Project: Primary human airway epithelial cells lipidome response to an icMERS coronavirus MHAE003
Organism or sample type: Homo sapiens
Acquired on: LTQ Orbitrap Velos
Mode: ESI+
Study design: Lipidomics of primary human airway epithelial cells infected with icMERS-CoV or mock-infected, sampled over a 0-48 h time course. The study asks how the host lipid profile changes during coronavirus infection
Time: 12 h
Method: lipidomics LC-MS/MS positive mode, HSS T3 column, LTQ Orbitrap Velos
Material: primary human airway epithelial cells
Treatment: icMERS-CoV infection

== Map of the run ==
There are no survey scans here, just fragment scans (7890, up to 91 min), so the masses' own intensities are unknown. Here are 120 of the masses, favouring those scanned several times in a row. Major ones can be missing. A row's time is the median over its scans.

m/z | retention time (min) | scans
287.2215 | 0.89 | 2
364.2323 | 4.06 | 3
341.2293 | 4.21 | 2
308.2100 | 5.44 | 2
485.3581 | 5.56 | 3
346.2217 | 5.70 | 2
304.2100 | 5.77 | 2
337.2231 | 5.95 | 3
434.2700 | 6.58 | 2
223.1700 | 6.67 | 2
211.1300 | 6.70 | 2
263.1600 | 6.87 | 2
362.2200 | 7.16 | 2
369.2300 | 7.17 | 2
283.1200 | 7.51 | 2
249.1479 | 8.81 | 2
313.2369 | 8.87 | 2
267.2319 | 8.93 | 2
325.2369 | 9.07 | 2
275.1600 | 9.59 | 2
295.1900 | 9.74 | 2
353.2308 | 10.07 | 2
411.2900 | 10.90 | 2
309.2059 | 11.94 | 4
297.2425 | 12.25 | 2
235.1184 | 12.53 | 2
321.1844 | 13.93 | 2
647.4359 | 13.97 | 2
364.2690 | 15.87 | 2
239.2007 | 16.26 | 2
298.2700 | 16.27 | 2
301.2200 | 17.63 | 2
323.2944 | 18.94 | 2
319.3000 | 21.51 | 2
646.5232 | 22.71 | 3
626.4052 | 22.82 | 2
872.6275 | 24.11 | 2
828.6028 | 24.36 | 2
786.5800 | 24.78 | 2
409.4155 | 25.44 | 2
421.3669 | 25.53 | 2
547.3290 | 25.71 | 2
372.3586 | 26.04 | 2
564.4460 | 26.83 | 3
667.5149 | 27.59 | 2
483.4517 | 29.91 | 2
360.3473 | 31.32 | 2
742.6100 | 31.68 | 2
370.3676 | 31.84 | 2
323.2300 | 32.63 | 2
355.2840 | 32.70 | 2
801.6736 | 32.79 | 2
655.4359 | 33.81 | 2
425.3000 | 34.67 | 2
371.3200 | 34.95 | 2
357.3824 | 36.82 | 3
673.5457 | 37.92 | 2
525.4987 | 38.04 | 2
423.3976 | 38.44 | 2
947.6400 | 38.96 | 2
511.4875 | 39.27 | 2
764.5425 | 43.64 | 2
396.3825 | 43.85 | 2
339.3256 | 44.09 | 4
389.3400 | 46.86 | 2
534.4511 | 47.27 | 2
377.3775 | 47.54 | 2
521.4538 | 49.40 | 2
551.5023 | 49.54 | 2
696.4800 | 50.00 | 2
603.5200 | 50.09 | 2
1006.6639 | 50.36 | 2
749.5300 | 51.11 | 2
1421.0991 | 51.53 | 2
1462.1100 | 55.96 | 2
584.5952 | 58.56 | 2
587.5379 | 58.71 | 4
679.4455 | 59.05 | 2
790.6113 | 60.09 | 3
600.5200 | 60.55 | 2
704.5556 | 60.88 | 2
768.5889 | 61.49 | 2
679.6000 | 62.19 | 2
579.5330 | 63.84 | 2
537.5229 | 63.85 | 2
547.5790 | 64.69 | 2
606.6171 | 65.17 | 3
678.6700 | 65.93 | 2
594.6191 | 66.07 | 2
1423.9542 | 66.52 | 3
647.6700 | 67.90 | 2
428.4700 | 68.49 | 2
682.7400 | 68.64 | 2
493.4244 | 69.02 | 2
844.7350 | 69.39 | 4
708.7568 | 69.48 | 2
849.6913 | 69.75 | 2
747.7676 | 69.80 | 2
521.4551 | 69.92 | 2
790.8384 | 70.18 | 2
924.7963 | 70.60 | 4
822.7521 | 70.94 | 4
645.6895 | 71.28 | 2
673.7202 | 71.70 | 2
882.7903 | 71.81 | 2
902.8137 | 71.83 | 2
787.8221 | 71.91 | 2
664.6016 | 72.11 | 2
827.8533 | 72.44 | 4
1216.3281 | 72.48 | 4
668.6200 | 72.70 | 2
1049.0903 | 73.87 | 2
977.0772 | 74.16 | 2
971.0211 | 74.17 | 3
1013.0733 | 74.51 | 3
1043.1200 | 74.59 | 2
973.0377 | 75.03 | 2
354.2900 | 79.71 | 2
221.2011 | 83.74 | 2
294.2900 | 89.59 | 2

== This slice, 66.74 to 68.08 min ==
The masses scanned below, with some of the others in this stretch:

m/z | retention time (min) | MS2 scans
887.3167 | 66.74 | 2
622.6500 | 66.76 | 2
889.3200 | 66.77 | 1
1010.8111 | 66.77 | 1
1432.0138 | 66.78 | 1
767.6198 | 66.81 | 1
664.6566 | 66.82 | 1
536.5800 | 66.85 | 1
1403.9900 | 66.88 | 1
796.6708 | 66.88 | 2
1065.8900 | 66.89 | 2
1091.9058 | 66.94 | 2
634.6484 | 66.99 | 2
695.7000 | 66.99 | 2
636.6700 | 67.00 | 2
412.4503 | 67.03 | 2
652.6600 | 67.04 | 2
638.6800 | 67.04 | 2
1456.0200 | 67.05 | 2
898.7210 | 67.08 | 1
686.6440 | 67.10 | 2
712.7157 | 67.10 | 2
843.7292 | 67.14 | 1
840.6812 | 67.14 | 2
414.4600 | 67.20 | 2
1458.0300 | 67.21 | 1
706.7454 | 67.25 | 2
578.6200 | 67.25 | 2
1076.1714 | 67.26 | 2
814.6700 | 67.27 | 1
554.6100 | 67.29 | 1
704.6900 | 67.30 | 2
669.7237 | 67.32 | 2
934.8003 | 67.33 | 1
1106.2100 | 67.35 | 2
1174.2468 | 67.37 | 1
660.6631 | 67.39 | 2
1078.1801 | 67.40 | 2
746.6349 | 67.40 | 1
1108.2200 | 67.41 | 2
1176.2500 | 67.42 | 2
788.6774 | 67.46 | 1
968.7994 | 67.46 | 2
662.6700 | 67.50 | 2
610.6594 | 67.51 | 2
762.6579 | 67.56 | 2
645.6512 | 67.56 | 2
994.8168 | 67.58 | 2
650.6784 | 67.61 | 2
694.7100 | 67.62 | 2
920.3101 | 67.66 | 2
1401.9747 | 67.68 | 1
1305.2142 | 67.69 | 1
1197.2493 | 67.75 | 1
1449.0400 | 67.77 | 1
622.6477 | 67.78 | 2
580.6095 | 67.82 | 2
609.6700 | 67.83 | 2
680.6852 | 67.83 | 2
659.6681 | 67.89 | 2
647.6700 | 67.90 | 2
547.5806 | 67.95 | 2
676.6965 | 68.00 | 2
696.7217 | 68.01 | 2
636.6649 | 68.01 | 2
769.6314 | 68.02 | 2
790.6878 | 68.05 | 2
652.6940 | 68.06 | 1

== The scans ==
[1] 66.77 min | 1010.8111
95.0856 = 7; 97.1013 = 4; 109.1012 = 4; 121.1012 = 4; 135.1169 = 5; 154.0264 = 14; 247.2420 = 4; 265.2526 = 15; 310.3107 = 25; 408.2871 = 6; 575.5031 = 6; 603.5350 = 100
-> Likely formula C59H112NO9P ([M+H]+, ion C59H113NO9P+).
Peak assignments:
603.5350 C39H71O4+
575.5031 C37H67O4+
408.2871 C20H43NO5P+
310.3107 C20H40NO+
265.2526 C18H33O+
247.2420 C18H31+
154.0264 C3H9NO4P+
135.1169 C10H15+
121.1012 C9H13+
109.1012 C8H13+
97.1013 C7H13+
95.0856 C7H11+
Chance of each structure for C59H112NO9P [M+H]+:
CCCCCCCCC=CCCCCCCCC(=O)OCC(COP(=O)(O)OCCNC(=O)CCCCCCCCCCCCCCCCC)OC(=O)CCCCCCCC=CCCCCCCCC (0.44)
other (0.56)

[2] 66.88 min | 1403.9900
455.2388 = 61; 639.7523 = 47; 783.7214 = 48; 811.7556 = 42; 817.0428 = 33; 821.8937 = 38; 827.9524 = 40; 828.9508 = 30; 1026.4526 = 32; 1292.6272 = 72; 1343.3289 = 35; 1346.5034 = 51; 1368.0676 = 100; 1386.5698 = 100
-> Tentative composition C77H145O17P2+. This ion alone may not settle the call. Some main peaks are unassigned, so the spectrum may be mixed.

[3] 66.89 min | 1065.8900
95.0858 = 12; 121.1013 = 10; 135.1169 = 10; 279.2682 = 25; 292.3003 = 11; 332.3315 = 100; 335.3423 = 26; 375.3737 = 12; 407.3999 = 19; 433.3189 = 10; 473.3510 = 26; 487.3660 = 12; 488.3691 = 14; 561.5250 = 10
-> By mass alone: 135.1169 C10H15+, 121.1013 C9H13+, 95.0858 C7H11+.

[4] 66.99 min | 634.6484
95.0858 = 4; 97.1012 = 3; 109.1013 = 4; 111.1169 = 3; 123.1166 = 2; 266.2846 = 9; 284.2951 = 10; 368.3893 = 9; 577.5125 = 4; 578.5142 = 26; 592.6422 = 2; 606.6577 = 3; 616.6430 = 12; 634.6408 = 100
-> By mass alone: 123.1166 C9H15+, 111.1169 C8H15+, 109.1013 C8H13+, 97.1012 C7H13+, 95.0858 C7H11+.

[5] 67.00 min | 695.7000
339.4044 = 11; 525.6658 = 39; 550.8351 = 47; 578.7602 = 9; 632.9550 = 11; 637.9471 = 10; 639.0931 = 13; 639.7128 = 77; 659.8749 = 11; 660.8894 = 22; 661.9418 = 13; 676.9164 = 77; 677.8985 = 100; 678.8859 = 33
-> Likely inorganic or metal-containing ion.

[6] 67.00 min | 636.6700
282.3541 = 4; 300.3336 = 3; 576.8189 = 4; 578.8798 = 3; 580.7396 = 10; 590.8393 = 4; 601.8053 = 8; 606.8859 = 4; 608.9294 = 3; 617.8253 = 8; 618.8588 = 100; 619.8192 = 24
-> Likely inorganic or metal-containing ion.

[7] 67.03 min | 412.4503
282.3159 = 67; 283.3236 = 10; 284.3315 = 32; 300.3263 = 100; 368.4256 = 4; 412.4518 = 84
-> Likely formula C27H58NO ([M]+, ion C27H58NO+). Likely class: Organonitrogen compounds.
Peak assignments:
412.4518 C27H58NO+ (precursor)
300.3263 C19H42NO+
284.3315 C19H42N+
282.3159 C19H40N+

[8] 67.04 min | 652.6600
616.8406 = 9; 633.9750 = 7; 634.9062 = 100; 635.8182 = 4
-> Ion formula C42H86NO3+; adduct and structure open. A better scan would help confirm this.

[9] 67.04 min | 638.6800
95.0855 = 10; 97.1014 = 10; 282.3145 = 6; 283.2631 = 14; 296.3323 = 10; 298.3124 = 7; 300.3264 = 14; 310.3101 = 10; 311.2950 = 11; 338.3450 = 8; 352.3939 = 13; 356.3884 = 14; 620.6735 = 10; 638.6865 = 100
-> Candidate ion formulas, none certain: C42H88NO2+, score 0.74. If C42H88NO2+: peaks explained: 620.6735 C42H86NO+, 356.3884 C23H50NO+, 352.3939 C24H50N+, 311.2950 C20H39O2+, 310.3101 C20H40NO+, 300.3264 C19H42NO+, 296.3323 C20H42N+, 283.2631 C18H35O2+, 282.3145 C19H40N+, 97.1014 C7H13+, 95.0855 C7H11+.

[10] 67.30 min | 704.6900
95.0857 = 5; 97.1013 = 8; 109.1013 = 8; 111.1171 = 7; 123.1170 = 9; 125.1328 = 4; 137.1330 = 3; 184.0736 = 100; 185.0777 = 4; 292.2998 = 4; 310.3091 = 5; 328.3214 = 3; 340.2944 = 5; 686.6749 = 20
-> By mass alone: 123.1170 C9H15+, 111.1171 C8H15+, 109.1013 C8H13+, 97.1013 C7H13+, 95.0857 C7H11+.

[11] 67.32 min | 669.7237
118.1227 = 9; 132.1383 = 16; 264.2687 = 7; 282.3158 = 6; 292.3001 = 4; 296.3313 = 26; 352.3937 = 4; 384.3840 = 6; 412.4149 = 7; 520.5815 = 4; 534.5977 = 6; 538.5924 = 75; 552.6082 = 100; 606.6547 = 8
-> Likely inorganic or metal-containing ion. A better scan would help confirm this.

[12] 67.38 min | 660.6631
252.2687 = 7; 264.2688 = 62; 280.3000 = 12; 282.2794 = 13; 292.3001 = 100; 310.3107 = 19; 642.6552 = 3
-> [M+H-H2O]+ of Cer 44:1;O2, C44H87NO3 (rule-based lipid annotation). Only the total of carbons and double bonds is known.
Peak assignments:
310.3107 C20H40NO+
292.3001 C20H38N+
282.2794 C18H36NO+
280.3000 C19H38N+
264.2688 C18H34N+
252.2687 C17H34N+

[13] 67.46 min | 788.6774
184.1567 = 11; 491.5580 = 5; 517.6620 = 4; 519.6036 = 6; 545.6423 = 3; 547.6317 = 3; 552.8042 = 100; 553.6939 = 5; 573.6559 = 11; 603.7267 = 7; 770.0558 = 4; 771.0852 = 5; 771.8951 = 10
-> Tentative composition C49H90NO6+. A better scan would help confirm this. Some main peaks are unassigned, so the spectrum may be mixed.

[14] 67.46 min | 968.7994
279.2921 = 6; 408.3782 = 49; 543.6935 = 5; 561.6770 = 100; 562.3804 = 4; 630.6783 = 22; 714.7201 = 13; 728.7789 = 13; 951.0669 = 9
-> Tentative composition C57H111NO8P+. A better scan would help confirm this.

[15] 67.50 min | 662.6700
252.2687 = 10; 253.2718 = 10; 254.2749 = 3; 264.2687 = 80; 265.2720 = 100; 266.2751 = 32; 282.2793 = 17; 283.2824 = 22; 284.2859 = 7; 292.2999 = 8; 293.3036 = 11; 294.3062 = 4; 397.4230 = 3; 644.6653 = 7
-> Tentative composition C44H86NO2+. What was isolated is the M+2 isotope of that ion.

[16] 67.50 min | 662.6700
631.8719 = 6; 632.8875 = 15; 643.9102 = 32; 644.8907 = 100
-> Likely inorganic or metal-containing ion.

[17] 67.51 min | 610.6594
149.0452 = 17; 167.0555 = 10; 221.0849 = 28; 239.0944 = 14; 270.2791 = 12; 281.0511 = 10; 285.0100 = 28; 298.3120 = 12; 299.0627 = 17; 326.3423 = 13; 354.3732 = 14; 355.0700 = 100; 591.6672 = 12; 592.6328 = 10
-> Likely siloxane background ion.

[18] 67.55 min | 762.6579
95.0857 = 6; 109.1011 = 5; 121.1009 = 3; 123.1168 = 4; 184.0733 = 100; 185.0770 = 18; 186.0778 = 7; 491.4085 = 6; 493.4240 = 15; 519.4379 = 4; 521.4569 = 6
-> By mass alone: 109.1011 C8H13+, 95.0857 C7H11+.

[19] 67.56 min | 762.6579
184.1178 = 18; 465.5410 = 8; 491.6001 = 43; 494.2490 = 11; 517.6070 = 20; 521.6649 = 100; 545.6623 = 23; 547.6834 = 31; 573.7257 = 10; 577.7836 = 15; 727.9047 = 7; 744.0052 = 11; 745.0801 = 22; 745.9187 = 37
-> Ion formula C47H88NO6+; adduct and structure open. A better scan would help confirm this. Some main peaks are unassigned, so the spectrum may be mixed.

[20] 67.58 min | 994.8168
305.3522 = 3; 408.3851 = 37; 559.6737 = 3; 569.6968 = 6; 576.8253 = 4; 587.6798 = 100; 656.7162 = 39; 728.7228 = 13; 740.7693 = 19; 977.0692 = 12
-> Tentative composition C59H113NO8P+. A better scan would help confirm this.

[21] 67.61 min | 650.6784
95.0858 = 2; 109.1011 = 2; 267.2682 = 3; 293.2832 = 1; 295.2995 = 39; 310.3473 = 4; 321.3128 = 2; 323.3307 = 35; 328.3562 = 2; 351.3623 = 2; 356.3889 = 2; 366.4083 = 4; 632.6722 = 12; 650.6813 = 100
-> Tentative composition C43H88NO2+.
Peak assignments:
650.6813 C43H88NO2+ (precursor)
632.6722 C43H86NO+ loss of H2O
366.4083 C25H52N+
356.3889 C23H50NO+
351.3623 C24H47O+
328.3562 C21H46NO+
323.3307 C22H43O+
310.3473 C21H44N+
295.2995 C20H39O+
267.2682 C18H35O+
109.1011 C8H13+
95.0858 C7H11+

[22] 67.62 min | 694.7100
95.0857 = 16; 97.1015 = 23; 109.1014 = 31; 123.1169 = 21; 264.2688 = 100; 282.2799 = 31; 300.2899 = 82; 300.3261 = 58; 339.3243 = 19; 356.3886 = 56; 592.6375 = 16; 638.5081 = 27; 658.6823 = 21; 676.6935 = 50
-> By mass alone: 123.1169 C9H15+, 109.1014 C8H13+, 97.1015 C7H13+, 95.0857 C7H11+.

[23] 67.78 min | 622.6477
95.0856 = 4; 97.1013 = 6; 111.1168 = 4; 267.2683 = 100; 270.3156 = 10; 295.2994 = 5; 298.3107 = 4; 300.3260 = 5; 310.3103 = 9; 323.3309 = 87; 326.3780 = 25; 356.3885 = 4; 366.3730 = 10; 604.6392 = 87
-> Tentative composition C41H84NO2+.
Peak assignments:
604.6392 C41H82NO+ loss of H2O
366.3730 C24H48NO+
326.3780 C22H48N+
323.3309 C22H43O+
310.3103 C20H40NO+
300.3260 C19H42NO+
298.3107 C19H40NO+
295.2994 C20H39O+
270.3156 C18H40N+
267.2683 C18H35O+
97.1013 C7H13+
95.0856 C7H11+

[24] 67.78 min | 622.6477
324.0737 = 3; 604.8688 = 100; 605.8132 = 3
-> Tentative composition C41H84NO2+. A better scan would help confirm this. Some main peaks are unassigned, so the spectrum may be mixed.

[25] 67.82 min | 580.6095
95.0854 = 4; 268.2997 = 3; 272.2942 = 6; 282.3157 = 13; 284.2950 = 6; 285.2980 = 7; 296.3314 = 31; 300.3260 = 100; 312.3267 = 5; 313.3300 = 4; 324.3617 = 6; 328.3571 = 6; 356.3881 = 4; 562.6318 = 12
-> Likely inorganic or metal-containing ion. A better scan would help confirm this.

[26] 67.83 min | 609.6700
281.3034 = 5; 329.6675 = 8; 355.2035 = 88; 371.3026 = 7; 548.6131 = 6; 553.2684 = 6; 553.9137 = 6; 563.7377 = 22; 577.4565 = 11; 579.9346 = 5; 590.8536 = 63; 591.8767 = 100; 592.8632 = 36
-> Likely inorganic or metal-containing ion.

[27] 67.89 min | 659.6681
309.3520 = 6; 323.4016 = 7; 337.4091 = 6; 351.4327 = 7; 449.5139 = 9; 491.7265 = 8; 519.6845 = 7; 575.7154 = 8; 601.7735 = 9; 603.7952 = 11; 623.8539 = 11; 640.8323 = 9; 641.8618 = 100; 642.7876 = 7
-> Likely inorganic or metal-containing ion.

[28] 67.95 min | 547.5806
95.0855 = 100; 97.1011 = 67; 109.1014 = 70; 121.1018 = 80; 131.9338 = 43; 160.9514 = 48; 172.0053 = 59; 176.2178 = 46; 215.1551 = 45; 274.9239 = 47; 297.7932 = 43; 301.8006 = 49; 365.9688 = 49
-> Ion formula C38H75O+; adduct and structure open. A better scan would help confirm this.

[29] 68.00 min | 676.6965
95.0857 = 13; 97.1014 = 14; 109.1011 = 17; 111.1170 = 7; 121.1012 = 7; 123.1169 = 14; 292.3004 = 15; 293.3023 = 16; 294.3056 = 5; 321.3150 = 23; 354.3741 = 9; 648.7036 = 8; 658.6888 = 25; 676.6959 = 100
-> Formula only (level 4): ion C45H90NO2+; adduct uncertain.
Peak assignments:
676.6959 C45H90NO2+ (precursor)
658.6888 C45H88NO+ loss of H2O
648.7036 C44H90NO+ loss of CO
354.3741 C23H48NO+
321.3150 C22H41O+
292.3004 C20H38N+
123.1169 C9H15+
121.1012 C9H13+
111.1170 C8H15+
109.1011 C8H13+
97.1014 C7H13+
95.0857 C7H11+

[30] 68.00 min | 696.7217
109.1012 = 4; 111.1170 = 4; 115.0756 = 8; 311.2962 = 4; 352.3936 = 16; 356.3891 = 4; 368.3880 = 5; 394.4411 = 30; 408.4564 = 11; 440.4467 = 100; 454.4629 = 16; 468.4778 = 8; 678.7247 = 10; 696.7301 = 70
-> Candidate ion formulas, none certain: C45H94NO3+, score 0.64. If C45H94NO3+: assigned ions: 468.4778 C30H62NO2+, 454.4629 C29H60NO2+, 440.4467 C28H58NO2+, 408.4564 C28H58N+, 394.4411 C27H56N+, 368.3880 C24H50NO+, 352.3936 C24H50N+, 311.2962 C20H39O2+, 115.0756 C6H11O2+, 109.1012 C8H13+.

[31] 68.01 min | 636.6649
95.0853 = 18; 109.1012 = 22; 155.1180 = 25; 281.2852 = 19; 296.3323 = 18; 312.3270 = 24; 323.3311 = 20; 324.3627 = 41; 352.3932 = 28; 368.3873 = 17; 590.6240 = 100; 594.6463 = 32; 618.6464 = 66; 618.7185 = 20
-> Precursor loses C2H6O to 590.6240. By mass alone: 155.1180 C8H15N2O+, 109.1012 C8H13+, 95.0853 C7H11+.

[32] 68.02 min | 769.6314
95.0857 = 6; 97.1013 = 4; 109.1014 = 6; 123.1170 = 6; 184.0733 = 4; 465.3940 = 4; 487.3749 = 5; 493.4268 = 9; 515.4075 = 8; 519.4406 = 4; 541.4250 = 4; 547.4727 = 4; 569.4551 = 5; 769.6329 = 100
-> By mass alone: 123.1170 C9H15+, 109.1014 C8H13+, 97.1013 C7H13+, 95.0857 C7H11+.

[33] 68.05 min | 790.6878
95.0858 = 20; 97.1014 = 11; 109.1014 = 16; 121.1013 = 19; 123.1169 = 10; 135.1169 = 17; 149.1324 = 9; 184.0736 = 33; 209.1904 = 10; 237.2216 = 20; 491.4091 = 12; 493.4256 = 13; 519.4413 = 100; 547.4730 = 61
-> Level 3: TG 46:3 | C49H88O6 | [M+NH4]+.
Peak assignments:
547.4730 C35H63O4+
519.4413 C33H59O4+
493.4256 C31H57O4+
491.4091 C31H55O4+
237.2216 C16H29O+
209.1904 C14H25O+
149.1324 C11H17+
135.1169 C10H15+
123.1169 C9H15+
121.1013 C9H13+
109.1014 C8H13+
97.1014 C7H13+
95.0858 C7H11+

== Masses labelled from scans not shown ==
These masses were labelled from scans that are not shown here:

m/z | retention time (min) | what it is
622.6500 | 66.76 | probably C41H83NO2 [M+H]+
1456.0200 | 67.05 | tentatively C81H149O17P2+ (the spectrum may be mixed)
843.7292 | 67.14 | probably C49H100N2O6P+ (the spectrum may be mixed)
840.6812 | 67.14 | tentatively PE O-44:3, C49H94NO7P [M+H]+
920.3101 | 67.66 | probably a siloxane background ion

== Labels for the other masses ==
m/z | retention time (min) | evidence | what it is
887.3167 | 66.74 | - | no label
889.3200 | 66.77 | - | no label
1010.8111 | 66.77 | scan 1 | probably C59H112NO9P [M+H]+
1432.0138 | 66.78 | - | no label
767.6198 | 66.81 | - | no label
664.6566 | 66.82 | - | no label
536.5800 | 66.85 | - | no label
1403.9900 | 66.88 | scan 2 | tentatively C77H145O17P2+ (the spectrum may be mixed)
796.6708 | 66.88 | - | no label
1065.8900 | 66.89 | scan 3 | no label
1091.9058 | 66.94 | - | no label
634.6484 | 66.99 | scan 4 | no label
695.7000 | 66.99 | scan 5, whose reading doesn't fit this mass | no label
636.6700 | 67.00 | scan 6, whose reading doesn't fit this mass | no label
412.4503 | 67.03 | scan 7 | probably C27H58NO [M]+
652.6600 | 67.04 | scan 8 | probably C42H86NO3+
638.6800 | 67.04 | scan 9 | no label
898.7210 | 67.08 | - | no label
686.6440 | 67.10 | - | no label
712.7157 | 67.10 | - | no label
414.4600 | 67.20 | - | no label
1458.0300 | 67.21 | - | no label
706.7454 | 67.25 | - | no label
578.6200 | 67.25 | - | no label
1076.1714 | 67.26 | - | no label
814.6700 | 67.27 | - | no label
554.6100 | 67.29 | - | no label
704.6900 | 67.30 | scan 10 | no label
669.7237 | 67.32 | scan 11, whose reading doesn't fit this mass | no label
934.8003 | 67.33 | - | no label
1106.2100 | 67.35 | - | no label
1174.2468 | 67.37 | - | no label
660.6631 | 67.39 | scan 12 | Cer 44:1;O2, C44H87NO3 [M+H-H2O]+
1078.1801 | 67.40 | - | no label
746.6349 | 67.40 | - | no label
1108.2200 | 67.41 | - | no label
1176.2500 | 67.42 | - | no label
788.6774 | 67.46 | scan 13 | tentatively C49H90NO6+ (the spectrum may be mixed)
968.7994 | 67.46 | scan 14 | tentatively C57H111NO8P+
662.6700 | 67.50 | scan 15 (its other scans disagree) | perhaps an isotope peak of C44H86NO2+
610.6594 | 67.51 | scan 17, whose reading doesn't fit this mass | no label
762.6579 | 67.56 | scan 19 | probably C47H88NO6+ (the spectrum may be mixed)
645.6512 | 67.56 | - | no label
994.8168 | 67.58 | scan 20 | tentatively C59H113NO8P+
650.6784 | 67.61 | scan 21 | tentatively C43H88NO2+
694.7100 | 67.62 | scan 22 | no label
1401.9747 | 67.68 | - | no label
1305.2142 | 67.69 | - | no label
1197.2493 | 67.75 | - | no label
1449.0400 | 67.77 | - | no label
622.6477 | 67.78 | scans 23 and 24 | tentatively C41H84NO2+
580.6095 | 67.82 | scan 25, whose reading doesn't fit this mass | no label
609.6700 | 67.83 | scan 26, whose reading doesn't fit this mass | no label
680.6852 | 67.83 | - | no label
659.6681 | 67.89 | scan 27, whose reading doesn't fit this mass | no label
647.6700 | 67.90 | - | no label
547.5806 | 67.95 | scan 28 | probably C38H75O+
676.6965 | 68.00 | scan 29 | C45H90NO2+
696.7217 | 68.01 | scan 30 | no label
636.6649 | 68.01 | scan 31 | no label
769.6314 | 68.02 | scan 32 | no label
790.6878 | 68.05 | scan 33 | TG 46:3, C49H88O6 [M+NH4]+
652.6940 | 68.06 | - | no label